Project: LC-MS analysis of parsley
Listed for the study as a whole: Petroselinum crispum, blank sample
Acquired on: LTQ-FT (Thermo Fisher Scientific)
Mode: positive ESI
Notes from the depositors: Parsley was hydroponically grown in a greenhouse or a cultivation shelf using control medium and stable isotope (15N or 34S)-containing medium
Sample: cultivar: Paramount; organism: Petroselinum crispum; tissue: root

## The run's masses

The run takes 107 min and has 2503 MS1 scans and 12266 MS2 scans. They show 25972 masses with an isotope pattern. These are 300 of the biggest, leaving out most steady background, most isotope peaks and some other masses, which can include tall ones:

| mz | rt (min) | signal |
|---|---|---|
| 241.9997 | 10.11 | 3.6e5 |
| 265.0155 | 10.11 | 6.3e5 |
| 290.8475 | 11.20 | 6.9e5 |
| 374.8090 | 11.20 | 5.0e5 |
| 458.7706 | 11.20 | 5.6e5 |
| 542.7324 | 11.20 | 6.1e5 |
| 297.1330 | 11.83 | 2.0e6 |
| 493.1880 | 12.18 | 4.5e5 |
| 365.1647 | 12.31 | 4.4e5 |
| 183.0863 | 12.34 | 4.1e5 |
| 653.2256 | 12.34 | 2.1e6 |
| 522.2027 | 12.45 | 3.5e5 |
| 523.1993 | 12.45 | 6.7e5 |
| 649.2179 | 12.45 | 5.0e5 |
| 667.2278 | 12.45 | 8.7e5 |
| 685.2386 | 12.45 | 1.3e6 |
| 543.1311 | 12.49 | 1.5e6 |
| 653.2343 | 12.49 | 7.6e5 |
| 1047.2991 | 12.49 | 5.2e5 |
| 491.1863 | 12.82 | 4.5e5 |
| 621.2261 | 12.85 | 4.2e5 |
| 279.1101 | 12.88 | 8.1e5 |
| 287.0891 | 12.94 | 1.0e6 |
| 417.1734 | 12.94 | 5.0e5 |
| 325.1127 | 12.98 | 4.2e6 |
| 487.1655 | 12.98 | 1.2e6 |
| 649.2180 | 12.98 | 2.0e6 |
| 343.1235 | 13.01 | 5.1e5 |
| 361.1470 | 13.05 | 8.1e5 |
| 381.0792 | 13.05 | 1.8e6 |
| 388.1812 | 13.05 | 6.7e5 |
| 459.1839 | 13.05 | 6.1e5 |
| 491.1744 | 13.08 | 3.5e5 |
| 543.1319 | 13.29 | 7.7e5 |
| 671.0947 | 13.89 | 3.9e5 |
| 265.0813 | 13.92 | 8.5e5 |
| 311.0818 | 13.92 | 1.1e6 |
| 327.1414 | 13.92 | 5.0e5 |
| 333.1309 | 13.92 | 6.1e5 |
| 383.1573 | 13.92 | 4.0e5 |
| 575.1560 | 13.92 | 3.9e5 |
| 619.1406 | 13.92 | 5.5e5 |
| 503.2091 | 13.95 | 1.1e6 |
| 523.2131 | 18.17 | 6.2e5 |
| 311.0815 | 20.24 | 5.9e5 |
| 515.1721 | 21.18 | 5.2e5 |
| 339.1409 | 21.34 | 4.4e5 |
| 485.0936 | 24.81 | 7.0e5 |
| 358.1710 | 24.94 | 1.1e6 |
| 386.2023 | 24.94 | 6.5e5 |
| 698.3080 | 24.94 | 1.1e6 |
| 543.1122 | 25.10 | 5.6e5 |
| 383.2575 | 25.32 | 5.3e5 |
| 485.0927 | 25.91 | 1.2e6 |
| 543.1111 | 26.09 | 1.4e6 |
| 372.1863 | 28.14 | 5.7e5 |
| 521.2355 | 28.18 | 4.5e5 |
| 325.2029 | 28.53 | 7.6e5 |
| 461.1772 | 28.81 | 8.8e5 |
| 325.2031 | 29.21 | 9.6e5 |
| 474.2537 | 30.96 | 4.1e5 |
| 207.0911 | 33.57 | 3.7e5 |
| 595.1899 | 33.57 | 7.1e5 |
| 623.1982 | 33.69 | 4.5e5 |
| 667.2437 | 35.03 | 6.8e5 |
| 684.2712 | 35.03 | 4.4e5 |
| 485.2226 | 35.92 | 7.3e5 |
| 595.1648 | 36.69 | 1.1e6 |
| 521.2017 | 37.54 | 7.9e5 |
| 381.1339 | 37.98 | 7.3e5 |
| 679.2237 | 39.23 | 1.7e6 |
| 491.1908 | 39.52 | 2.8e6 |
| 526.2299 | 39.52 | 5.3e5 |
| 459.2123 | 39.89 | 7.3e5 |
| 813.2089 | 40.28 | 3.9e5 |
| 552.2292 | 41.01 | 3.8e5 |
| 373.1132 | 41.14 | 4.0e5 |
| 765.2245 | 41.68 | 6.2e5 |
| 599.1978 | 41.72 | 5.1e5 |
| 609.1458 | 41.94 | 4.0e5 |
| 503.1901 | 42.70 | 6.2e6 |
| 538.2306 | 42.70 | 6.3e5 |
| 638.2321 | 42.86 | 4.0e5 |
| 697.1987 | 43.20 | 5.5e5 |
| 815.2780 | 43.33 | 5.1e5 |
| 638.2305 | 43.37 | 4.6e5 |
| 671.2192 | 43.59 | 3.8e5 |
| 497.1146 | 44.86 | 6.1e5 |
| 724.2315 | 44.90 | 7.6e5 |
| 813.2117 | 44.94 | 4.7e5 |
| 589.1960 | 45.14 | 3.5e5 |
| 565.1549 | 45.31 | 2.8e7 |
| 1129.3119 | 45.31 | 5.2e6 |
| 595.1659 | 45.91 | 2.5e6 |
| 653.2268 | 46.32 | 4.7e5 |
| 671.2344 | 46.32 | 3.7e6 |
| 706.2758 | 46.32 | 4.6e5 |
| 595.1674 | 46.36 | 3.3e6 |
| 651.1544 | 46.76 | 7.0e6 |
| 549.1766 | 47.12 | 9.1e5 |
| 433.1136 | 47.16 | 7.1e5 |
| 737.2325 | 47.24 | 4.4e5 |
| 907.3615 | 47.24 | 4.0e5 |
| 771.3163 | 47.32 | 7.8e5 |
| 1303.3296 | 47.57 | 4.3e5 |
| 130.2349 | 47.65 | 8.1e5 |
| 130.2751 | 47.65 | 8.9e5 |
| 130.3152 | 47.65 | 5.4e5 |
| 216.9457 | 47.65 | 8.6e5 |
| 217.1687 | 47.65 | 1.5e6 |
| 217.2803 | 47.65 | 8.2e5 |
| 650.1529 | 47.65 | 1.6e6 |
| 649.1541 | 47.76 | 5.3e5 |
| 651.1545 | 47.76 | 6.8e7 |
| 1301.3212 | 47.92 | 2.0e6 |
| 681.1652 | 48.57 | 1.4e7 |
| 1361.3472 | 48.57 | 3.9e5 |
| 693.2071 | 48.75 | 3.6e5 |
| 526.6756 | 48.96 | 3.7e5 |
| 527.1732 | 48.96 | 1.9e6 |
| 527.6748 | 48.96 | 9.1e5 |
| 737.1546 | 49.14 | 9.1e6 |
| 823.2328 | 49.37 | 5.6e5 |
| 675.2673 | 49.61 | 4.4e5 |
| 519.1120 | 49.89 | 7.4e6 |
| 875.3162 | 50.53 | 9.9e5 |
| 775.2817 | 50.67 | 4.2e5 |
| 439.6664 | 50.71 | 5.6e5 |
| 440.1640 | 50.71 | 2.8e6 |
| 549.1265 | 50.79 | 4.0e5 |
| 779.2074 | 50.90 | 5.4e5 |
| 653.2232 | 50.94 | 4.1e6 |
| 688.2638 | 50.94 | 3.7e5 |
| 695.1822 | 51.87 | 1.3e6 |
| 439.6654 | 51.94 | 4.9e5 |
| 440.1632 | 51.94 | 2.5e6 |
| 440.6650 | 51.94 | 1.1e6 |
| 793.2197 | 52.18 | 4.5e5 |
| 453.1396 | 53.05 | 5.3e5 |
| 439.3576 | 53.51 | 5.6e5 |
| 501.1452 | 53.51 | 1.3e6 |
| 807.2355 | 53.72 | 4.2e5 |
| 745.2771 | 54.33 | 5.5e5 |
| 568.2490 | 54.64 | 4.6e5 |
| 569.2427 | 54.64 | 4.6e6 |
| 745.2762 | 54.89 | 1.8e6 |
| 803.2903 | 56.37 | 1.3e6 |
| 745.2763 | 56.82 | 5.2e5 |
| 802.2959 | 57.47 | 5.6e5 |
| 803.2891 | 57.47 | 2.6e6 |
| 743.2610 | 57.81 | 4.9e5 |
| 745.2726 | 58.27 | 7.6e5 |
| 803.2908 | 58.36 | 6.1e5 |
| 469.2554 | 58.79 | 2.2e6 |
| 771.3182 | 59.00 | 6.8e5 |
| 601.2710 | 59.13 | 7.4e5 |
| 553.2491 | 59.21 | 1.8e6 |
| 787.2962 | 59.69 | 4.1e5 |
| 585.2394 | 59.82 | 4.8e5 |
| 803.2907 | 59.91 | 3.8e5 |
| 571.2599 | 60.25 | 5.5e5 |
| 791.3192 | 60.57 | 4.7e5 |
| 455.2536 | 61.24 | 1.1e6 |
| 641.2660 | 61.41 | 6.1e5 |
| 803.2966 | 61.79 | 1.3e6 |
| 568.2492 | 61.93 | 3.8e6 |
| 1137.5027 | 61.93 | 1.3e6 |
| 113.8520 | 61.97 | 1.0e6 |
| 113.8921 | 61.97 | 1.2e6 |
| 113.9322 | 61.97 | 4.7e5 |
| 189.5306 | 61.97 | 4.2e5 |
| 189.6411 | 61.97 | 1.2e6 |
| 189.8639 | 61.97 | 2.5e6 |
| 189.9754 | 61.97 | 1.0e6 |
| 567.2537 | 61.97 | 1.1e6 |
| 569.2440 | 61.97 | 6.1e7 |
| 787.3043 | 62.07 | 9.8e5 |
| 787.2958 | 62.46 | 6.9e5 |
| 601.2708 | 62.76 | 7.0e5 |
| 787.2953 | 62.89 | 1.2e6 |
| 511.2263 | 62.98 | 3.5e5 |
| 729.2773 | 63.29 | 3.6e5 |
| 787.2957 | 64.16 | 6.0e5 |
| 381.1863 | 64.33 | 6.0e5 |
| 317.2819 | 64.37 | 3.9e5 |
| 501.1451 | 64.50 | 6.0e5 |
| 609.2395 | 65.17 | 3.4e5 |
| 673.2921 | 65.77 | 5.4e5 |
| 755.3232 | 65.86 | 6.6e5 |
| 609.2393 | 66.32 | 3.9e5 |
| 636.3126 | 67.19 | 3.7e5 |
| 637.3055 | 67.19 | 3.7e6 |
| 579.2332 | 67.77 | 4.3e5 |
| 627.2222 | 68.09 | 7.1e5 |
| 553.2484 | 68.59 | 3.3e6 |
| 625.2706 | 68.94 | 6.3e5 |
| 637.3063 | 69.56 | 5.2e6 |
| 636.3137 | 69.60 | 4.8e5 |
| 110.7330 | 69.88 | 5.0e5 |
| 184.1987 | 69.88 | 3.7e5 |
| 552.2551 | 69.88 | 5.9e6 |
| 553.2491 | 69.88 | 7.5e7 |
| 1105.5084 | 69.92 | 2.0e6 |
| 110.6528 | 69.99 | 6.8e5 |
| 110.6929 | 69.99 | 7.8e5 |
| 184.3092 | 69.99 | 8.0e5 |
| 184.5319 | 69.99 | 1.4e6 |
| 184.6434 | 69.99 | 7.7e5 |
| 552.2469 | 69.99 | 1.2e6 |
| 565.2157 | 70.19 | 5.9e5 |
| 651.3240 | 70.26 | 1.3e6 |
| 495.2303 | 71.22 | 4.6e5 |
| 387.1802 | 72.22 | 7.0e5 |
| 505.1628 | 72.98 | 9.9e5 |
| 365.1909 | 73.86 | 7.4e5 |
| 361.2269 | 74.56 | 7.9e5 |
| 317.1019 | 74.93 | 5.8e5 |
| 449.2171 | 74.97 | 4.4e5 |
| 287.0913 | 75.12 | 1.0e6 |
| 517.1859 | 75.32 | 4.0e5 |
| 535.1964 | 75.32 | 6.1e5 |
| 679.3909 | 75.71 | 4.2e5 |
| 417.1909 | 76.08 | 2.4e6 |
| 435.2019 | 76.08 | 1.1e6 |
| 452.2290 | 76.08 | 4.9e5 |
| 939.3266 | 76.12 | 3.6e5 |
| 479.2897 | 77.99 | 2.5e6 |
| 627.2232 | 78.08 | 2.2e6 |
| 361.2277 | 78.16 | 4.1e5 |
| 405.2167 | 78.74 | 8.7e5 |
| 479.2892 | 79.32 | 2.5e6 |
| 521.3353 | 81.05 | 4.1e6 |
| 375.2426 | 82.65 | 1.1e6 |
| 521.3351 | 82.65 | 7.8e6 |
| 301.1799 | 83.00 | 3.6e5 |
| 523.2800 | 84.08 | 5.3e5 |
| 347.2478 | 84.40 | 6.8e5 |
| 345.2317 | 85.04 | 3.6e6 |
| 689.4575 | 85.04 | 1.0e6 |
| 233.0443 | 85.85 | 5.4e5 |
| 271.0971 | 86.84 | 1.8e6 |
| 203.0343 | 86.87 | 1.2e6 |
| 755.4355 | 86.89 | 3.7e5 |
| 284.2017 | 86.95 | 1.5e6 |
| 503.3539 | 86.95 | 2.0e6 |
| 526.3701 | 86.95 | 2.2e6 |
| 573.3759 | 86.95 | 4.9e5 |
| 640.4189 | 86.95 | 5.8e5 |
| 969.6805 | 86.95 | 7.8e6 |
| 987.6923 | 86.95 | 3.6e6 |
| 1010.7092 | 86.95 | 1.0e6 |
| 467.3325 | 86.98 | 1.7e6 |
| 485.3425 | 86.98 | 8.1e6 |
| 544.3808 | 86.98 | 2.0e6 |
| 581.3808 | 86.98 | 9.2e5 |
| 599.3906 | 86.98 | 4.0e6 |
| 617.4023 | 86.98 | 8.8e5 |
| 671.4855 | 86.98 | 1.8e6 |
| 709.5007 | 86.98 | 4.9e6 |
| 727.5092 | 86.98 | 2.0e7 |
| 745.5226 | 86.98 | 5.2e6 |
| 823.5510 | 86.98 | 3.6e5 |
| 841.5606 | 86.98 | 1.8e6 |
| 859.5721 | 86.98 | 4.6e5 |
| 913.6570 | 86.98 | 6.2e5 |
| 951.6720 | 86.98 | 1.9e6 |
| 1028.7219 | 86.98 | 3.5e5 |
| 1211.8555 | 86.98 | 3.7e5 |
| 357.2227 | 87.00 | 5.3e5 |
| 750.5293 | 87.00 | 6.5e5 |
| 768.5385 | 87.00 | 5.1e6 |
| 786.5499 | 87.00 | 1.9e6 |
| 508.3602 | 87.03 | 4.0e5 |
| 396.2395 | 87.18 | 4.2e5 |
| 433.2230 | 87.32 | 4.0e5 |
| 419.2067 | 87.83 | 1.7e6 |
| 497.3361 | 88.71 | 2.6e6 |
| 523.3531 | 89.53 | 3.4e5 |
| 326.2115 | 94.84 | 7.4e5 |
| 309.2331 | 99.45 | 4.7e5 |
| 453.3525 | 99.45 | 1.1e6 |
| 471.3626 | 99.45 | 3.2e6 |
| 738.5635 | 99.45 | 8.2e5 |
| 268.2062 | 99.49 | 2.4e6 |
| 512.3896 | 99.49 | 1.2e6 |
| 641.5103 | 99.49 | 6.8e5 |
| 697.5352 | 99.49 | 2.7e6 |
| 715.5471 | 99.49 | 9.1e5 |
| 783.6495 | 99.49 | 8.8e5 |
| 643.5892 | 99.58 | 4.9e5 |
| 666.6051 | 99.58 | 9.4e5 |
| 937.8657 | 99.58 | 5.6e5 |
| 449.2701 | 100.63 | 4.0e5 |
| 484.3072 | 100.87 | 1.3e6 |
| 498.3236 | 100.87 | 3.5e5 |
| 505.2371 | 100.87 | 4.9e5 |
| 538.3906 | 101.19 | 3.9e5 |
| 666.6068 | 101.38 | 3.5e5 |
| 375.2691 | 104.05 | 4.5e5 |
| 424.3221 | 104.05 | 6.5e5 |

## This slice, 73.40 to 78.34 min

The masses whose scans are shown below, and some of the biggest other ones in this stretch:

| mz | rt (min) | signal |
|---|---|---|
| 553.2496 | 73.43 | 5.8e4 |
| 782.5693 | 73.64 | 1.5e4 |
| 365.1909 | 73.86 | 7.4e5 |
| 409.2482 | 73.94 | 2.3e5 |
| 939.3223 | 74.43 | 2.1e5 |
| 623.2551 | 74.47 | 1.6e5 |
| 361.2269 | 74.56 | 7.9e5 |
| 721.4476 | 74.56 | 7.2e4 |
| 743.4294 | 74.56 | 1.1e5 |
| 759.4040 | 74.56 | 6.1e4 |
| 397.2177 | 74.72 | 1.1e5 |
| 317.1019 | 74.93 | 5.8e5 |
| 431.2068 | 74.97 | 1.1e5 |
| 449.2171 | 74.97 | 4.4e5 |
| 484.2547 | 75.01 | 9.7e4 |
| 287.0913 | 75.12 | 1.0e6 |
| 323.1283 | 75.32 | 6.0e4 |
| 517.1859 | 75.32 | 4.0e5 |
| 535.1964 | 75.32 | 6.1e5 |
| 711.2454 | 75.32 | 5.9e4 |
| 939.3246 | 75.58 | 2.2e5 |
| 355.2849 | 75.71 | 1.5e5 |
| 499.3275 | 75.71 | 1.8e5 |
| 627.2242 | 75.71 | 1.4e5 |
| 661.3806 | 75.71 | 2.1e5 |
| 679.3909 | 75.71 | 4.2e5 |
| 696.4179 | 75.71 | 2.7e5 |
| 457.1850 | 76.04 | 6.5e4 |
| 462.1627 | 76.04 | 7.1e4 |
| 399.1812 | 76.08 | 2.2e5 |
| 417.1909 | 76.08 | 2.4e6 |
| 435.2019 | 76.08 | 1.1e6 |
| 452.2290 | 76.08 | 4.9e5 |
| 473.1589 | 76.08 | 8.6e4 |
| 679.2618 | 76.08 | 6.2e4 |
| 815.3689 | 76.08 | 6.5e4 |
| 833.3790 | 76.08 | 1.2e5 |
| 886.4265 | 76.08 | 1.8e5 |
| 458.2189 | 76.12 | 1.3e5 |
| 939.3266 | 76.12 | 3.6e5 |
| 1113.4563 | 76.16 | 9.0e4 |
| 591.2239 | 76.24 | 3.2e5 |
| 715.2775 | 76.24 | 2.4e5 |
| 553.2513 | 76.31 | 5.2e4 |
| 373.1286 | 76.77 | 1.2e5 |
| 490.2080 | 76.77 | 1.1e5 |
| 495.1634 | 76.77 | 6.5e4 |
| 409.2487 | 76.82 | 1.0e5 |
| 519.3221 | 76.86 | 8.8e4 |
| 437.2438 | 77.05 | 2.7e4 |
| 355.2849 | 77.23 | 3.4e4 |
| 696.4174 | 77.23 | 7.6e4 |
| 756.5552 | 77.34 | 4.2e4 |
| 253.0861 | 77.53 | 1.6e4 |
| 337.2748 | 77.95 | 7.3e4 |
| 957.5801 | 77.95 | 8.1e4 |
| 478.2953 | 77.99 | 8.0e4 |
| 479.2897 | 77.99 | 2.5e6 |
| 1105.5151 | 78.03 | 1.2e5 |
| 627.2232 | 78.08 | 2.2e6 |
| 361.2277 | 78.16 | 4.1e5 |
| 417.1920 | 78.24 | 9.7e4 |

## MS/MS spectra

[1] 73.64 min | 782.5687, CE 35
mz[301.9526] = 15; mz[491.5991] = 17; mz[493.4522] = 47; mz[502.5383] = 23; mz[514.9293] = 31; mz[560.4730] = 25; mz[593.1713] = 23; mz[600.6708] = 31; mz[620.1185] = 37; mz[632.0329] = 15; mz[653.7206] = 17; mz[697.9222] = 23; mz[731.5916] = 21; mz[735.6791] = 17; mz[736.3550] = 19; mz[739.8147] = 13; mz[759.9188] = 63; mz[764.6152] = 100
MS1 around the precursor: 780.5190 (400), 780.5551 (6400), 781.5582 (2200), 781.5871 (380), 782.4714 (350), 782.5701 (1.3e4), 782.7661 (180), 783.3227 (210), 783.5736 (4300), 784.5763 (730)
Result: Best ion formula, uncertain: C44H81NO8P+. Some main peaks are unassigned, so the spectrum may be mixed.

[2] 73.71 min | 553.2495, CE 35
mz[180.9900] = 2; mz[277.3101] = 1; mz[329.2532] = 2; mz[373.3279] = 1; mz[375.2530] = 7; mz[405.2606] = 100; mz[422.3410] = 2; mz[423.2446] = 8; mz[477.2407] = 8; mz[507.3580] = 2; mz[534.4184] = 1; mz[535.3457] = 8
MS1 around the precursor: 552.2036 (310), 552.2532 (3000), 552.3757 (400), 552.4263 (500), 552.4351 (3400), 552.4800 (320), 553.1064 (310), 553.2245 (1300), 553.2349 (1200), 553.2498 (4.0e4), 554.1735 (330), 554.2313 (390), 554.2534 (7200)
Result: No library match. Ranked ion formulas (unconfirmed): C32H36F3N2OS+, score 0.43.

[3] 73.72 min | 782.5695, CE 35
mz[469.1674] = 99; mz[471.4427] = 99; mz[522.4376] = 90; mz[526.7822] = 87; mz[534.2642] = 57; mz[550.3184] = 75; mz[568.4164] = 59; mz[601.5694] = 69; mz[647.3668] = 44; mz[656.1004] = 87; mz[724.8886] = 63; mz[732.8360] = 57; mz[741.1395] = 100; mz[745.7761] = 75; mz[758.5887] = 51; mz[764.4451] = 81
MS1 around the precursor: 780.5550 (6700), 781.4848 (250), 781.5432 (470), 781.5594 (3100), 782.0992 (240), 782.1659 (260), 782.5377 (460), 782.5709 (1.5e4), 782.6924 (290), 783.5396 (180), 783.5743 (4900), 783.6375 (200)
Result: Best ion formula, uncertain: C44H81NO8P+. Some main peaks are unassigned, so the spectrum may be mixed.

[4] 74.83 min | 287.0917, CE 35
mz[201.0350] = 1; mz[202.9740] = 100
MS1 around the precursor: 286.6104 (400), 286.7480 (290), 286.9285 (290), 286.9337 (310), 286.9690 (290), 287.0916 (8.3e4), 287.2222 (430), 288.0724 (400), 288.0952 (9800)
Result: Best ion formula, uncertain: C16H15O5+. This scan alone may not settle the call. Some main peaks are unassigned, so the spectrum may be mixed.

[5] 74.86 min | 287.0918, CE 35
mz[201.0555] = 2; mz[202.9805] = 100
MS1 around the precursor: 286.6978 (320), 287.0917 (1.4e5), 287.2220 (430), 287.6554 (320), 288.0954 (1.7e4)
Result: Best ion formula, uncertain: C16H15O5+. This scan alone may not settle the call. Some main peaks are unassigned, so the spectrum may be mixed.

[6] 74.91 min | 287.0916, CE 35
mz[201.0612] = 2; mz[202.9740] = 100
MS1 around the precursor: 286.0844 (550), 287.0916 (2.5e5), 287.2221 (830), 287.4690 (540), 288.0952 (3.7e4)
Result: Best ion formula, uncertain: C16H15O5+. This scan alone may not settle the call. Some main peaks are unassigned, so the spectrum may be mixed.

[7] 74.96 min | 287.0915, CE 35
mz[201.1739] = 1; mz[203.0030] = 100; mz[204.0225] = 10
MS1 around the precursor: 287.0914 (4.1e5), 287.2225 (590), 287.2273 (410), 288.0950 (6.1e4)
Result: Best ion formula, uncertain: C16H15O5+. This scan alone may not settle the call. Some main peaks are unassigned, so the spectrum may be mixed.

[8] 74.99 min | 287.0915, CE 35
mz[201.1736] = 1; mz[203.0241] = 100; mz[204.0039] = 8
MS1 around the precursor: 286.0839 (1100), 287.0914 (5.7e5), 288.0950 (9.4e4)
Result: Best ion formula, uncertain: C16H15O5+. This scan alone may not settle the call. Some main peaks are unassigned, so the spectrum may be mixed.

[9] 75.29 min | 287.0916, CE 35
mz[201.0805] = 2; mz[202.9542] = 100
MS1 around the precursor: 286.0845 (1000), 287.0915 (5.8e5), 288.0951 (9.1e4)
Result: Best ion formula, uncertain: C16H15O5+. This scan alone may not settle the call. Some main peaks are unassigned, so the spectrum may be mixed.

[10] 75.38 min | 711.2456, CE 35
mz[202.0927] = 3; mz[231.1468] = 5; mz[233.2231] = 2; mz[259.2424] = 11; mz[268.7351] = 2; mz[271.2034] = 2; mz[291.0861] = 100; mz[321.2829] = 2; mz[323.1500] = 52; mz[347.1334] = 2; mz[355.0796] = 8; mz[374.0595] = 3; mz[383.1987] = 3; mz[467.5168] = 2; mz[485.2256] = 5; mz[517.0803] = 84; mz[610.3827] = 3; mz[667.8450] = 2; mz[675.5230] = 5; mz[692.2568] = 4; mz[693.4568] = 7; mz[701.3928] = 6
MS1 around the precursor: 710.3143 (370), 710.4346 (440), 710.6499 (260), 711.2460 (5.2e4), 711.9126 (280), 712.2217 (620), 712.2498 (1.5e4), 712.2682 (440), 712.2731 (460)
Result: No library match. Ranked ion formulas (unconfirmed): C26H44N2NaO19+, score 0.12.

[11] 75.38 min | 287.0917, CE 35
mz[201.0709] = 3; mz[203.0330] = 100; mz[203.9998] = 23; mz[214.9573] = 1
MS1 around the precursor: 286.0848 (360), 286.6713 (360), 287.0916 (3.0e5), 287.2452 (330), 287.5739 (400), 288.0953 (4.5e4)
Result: Best ion formula, uncertain: C16H15O5+. Estimated probability 0.68. Class: Coumarins and derivatives.
Peak formulas, by exact mass:
  m/z 203.0330 C11H7O4+ loss of C5H8O
Possible structures for C16H14O5 [M+H]+ (probability):
  Oxypeucedanin, CC1(C)OC1COc1c2ccoc2cc2oc(=O)ccc12 (26%)
  something else (74%)

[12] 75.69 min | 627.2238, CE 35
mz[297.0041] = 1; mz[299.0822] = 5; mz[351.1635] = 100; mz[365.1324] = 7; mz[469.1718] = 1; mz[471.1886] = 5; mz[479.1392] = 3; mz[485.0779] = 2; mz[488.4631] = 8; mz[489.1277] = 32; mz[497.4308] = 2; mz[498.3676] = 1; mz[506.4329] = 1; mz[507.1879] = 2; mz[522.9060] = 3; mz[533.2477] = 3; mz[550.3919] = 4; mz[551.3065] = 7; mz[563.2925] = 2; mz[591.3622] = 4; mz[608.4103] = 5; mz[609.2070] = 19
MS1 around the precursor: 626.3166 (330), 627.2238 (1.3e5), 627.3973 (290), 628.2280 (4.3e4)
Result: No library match. Ranked ion formulas (unconfirmed): C35H33F2N4O3S+, score 0.17.

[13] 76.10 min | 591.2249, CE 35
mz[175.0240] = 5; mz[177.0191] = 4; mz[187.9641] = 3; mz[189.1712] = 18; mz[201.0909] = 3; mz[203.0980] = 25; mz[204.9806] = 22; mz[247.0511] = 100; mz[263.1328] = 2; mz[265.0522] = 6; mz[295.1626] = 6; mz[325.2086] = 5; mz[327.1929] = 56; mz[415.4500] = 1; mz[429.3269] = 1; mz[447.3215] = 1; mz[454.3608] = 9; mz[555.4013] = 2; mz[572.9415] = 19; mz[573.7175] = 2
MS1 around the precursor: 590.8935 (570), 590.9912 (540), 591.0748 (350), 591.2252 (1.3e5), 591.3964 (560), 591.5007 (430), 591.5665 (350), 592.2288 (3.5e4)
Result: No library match. Ranked ion formulas (unconfirmed): C18H41N4NaO14P+, score 0.10.

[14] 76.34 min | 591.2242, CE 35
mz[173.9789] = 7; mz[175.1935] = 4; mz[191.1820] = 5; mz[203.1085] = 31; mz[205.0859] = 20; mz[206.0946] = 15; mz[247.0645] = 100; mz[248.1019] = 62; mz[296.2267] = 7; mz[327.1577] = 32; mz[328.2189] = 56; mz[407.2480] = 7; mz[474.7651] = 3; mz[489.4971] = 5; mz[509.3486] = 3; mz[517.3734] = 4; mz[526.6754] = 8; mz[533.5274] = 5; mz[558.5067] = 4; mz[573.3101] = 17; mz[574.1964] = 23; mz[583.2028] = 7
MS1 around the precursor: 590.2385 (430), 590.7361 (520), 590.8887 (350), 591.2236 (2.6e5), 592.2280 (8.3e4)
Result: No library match. Ranked ion formulas (unconfirmed): C29H36N4NaO6S+, score 0.08. Mass differences fit NH3 to 574.1964.

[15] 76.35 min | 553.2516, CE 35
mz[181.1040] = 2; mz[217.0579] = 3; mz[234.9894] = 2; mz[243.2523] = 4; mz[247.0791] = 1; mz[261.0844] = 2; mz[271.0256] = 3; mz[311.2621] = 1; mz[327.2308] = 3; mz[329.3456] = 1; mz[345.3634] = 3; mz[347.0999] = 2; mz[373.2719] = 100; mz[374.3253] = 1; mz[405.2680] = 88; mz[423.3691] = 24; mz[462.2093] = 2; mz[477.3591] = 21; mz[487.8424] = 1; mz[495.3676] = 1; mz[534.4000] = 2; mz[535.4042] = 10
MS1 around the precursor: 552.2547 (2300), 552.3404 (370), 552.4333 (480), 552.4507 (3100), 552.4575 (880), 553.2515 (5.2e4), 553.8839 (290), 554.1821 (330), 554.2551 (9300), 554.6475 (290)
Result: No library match. Ranked ion formulas (unconfirmed): C28H38N2NaO8+, score 0.21.

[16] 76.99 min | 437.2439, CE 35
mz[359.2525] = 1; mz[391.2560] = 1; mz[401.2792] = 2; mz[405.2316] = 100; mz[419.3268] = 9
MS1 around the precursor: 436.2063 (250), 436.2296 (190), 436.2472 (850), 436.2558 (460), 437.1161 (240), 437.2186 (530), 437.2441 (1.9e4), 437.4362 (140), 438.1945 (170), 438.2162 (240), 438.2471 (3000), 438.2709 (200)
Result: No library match. Ranked ion formulas (unconfirmed): C26H33N2O4+, score 0.23.

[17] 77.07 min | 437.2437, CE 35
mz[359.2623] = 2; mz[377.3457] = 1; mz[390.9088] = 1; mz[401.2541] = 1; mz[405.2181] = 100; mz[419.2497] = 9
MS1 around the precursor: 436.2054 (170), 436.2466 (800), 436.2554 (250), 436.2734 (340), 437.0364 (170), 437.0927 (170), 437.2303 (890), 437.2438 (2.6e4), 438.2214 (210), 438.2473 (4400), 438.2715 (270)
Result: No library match. Ranked ion formulas (unconfirmed): C26H33N2O4+, score 0.50. Top candidate: [M+H]+ of C26H32N2O4. Mass differences fit CH4O to 405.2181.

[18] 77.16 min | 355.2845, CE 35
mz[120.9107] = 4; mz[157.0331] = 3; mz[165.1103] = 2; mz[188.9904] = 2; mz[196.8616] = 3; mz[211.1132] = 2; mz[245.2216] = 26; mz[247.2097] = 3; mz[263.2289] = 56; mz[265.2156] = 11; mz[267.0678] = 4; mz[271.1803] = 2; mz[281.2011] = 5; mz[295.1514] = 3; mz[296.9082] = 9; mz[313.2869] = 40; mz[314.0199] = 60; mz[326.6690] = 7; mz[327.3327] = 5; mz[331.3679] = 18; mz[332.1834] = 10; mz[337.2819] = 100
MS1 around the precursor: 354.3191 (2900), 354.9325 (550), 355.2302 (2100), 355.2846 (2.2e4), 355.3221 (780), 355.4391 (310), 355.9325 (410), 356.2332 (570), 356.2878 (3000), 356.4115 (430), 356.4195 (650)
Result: Best ion formula, uncertain: C21H39O4+. This scan alone may not settle the call. Some main peaks are unassigned, so the spectrum may be mixed.

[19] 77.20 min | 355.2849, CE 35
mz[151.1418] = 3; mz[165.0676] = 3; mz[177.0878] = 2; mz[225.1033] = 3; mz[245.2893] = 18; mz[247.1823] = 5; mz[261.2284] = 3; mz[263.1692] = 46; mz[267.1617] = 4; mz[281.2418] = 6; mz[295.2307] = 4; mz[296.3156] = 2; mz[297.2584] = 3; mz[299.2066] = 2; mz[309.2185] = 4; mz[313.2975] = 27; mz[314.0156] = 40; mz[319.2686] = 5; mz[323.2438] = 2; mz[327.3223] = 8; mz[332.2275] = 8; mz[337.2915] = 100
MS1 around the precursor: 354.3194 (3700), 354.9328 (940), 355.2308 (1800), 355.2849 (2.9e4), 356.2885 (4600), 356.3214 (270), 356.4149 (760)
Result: Best ion formula, uncertain: C21H39O4+. This scan alone may not settle the call. Some main peaks are unassigned, so the spectrum may be mixed.

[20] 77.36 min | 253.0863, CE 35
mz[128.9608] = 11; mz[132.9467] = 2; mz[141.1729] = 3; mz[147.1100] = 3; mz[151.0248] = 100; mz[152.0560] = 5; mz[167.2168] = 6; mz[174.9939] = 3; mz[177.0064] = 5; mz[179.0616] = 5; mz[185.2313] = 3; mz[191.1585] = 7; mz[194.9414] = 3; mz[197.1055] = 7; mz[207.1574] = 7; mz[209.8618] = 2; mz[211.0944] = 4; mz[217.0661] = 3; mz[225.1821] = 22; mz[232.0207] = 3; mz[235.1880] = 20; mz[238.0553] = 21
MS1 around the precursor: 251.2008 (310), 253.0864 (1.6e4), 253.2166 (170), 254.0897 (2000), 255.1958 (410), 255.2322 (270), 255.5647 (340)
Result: Best ion formula, uncertain: C16H13O3+. This scan alone may not settle the call. Some main peaks are unassigned, so the spectrum may be mixed.

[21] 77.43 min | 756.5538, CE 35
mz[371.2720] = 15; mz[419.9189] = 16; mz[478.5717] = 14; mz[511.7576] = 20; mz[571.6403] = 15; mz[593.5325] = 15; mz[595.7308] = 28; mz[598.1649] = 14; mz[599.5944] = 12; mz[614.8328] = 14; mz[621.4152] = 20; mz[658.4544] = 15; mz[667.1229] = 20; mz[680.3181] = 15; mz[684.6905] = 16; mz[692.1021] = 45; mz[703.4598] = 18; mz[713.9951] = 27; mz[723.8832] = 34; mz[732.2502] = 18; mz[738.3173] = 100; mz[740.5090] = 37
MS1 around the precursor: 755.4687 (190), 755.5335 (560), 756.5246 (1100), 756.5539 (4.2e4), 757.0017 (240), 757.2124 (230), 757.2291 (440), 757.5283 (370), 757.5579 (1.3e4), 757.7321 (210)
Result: Best ion formula, uncertain: C42H79NO8P+. Some main peaks are unassigned, so the spectrum may be mixed.

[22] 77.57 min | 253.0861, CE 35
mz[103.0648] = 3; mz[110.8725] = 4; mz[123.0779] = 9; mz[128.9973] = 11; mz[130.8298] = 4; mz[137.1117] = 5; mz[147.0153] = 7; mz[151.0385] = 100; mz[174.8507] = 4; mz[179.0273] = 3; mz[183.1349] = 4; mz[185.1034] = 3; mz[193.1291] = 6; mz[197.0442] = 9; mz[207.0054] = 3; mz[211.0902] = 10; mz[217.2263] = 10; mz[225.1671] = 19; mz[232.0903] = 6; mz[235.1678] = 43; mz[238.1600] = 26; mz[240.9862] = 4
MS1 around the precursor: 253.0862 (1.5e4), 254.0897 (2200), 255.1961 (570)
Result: Best ion formula, uncertain: C16H13O3+. This scan alone may not settle the call.

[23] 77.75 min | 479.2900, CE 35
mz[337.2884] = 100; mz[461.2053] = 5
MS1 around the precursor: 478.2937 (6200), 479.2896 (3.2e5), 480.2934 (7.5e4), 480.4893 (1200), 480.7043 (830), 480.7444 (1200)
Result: Tentatively Dehydroemetine, CCC1=C(CC2NCCc3cc(OC)c(OC)cc32)CC2c3cc(OC)c(OC)cc3CCN2C1 or a related isomer (C29H38N2O4, [M+H]+). Estimated probability 0.64.
Peak formulas, by exact mass:
  m/z 337.2884 C25H37+ loss of C4H2N2O4
Possible structures for C29H38N2O4 [M+H]+ (probability):
  Dehydroemetine, CCC1=C(CC2NCCc3cc(OC)c(OC)cc32)CC2c3cc(OC)c(OC)cc3CCN2C1 (32%)
  O-Methylpsychotrine, CCC1CN2CCc3cc(OC)c(OC)cc3C2CC1CC1=NCCc2cc(OC)c(OC)cc21 (4%)
  something else (64%)

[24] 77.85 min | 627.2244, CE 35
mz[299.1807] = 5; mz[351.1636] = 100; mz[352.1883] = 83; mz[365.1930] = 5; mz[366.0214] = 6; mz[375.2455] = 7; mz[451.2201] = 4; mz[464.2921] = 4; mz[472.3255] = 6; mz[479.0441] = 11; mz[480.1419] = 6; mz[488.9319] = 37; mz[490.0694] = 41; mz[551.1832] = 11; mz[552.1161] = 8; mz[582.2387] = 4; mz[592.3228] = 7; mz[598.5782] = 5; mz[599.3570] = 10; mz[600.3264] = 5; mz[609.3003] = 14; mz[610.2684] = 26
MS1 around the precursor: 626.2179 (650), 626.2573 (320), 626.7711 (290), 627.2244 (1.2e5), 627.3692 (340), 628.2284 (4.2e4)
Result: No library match. Ranked ion formulas (unconfirmed): C24H39N2O17+, score 0.10.

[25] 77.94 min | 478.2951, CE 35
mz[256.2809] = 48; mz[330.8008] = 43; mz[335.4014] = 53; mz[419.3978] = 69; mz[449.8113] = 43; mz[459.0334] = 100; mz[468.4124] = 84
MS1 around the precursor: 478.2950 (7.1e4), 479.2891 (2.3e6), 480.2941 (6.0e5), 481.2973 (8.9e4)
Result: Best ion formula, uncertain: C23H45NO7P+. This scan alone may not settle the call. Some main peaks are unassigned, so the spectrum may be mixed.

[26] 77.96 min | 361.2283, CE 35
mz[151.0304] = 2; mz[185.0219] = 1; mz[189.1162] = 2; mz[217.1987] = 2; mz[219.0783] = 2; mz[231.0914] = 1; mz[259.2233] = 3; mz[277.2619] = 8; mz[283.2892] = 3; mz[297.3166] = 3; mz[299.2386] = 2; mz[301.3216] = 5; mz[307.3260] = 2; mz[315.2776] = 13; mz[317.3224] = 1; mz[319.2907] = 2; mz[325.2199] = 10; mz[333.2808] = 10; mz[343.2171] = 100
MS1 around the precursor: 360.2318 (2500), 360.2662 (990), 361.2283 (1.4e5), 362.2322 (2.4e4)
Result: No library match. Ranked ion formulas (unconfirmed): C24H29N2O+, score 0.30; C22H34O2P+, score 0.20. Mass differences fit H2O to 343.2171.

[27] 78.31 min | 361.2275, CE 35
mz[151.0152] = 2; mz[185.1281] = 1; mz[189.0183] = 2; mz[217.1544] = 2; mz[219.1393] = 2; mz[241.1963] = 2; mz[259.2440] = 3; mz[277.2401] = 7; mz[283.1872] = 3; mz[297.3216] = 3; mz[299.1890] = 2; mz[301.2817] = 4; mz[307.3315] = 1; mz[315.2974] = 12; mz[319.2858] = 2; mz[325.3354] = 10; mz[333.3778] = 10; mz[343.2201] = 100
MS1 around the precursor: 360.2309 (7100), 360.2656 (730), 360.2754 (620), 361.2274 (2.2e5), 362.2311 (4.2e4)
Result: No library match. Ranked ion formulas (unconfirmed): C22H34O2P+, score 0.09.

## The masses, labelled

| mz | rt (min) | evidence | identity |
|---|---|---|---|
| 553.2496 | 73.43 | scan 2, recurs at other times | no label (perhaps background, or a peak's tail) |
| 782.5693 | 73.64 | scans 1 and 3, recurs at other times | tentatively C44H81NO8P+ (the spectrum may be mixed) (perhaps background, or a peak's tail) |
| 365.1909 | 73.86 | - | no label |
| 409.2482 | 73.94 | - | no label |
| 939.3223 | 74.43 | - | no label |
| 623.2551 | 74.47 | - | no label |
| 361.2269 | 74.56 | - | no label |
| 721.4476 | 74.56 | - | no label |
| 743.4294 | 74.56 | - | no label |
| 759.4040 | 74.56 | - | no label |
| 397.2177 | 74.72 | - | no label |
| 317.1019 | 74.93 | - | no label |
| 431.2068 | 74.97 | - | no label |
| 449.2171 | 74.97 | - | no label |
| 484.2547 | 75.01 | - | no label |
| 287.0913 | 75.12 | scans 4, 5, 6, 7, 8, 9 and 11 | tentatively C16H15O5+ (the spectrum may be mixed) |
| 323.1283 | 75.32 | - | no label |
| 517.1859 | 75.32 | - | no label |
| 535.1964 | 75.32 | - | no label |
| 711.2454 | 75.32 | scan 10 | no label |
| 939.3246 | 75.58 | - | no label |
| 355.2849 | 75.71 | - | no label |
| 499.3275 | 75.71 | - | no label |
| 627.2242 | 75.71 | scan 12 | no label |
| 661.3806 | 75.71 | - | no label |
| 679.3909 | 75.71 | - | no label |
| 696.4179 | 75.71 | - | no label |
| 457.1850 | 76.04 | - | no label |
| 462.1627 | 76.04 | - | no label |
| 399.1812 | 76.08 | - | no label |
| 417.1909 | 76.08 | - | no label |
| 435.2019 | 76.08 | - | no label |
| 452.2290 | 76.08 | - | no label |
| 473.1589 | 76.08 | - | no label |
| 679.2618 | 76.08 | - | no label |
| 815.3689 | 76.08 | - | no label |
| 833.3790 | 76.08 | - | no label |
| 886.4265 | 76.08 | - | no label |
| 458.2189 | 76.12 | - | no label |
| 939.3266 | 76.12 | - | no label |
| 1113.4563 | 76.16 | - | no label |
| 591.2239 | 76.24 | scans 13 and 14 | no label |
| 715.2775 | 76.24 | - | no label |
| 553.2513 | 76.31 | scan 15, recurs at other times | no label (perhaps background, or a peak's tail) |
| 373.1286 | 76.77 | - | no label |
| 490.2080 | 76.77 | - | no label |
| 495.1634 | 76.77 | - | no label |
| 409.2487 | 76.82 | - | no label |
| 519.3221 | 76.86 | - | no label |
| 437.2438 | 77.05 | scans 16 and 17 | no label |
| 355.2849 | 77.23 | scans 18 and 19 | tentatively C21H39O4+ (the spectrum may be mixed) |
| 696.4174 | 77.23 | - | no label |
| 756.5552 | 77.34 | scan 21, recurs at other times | tentatively C42H79NO8P+ (the spectrum may be mixed) (perhaps background, or a peak's tail) |
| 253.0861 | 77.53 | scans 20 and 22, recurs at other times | tentatively C16H13O3+ (the spectrum may be mixed) (perhaps background, or a peak's tail) |
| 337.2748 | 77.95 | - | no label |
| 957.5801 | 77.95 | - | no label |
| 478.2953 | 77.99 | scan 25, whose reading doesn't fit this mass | no label |
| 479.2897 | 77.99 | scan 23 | tentatively Dehydroemetine or an isomer, C29H38N2O4 [M+H]+ |
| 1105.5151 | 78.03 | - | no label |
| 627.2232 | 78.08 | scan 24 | no label |
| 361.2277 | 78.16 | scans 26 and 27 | no label |
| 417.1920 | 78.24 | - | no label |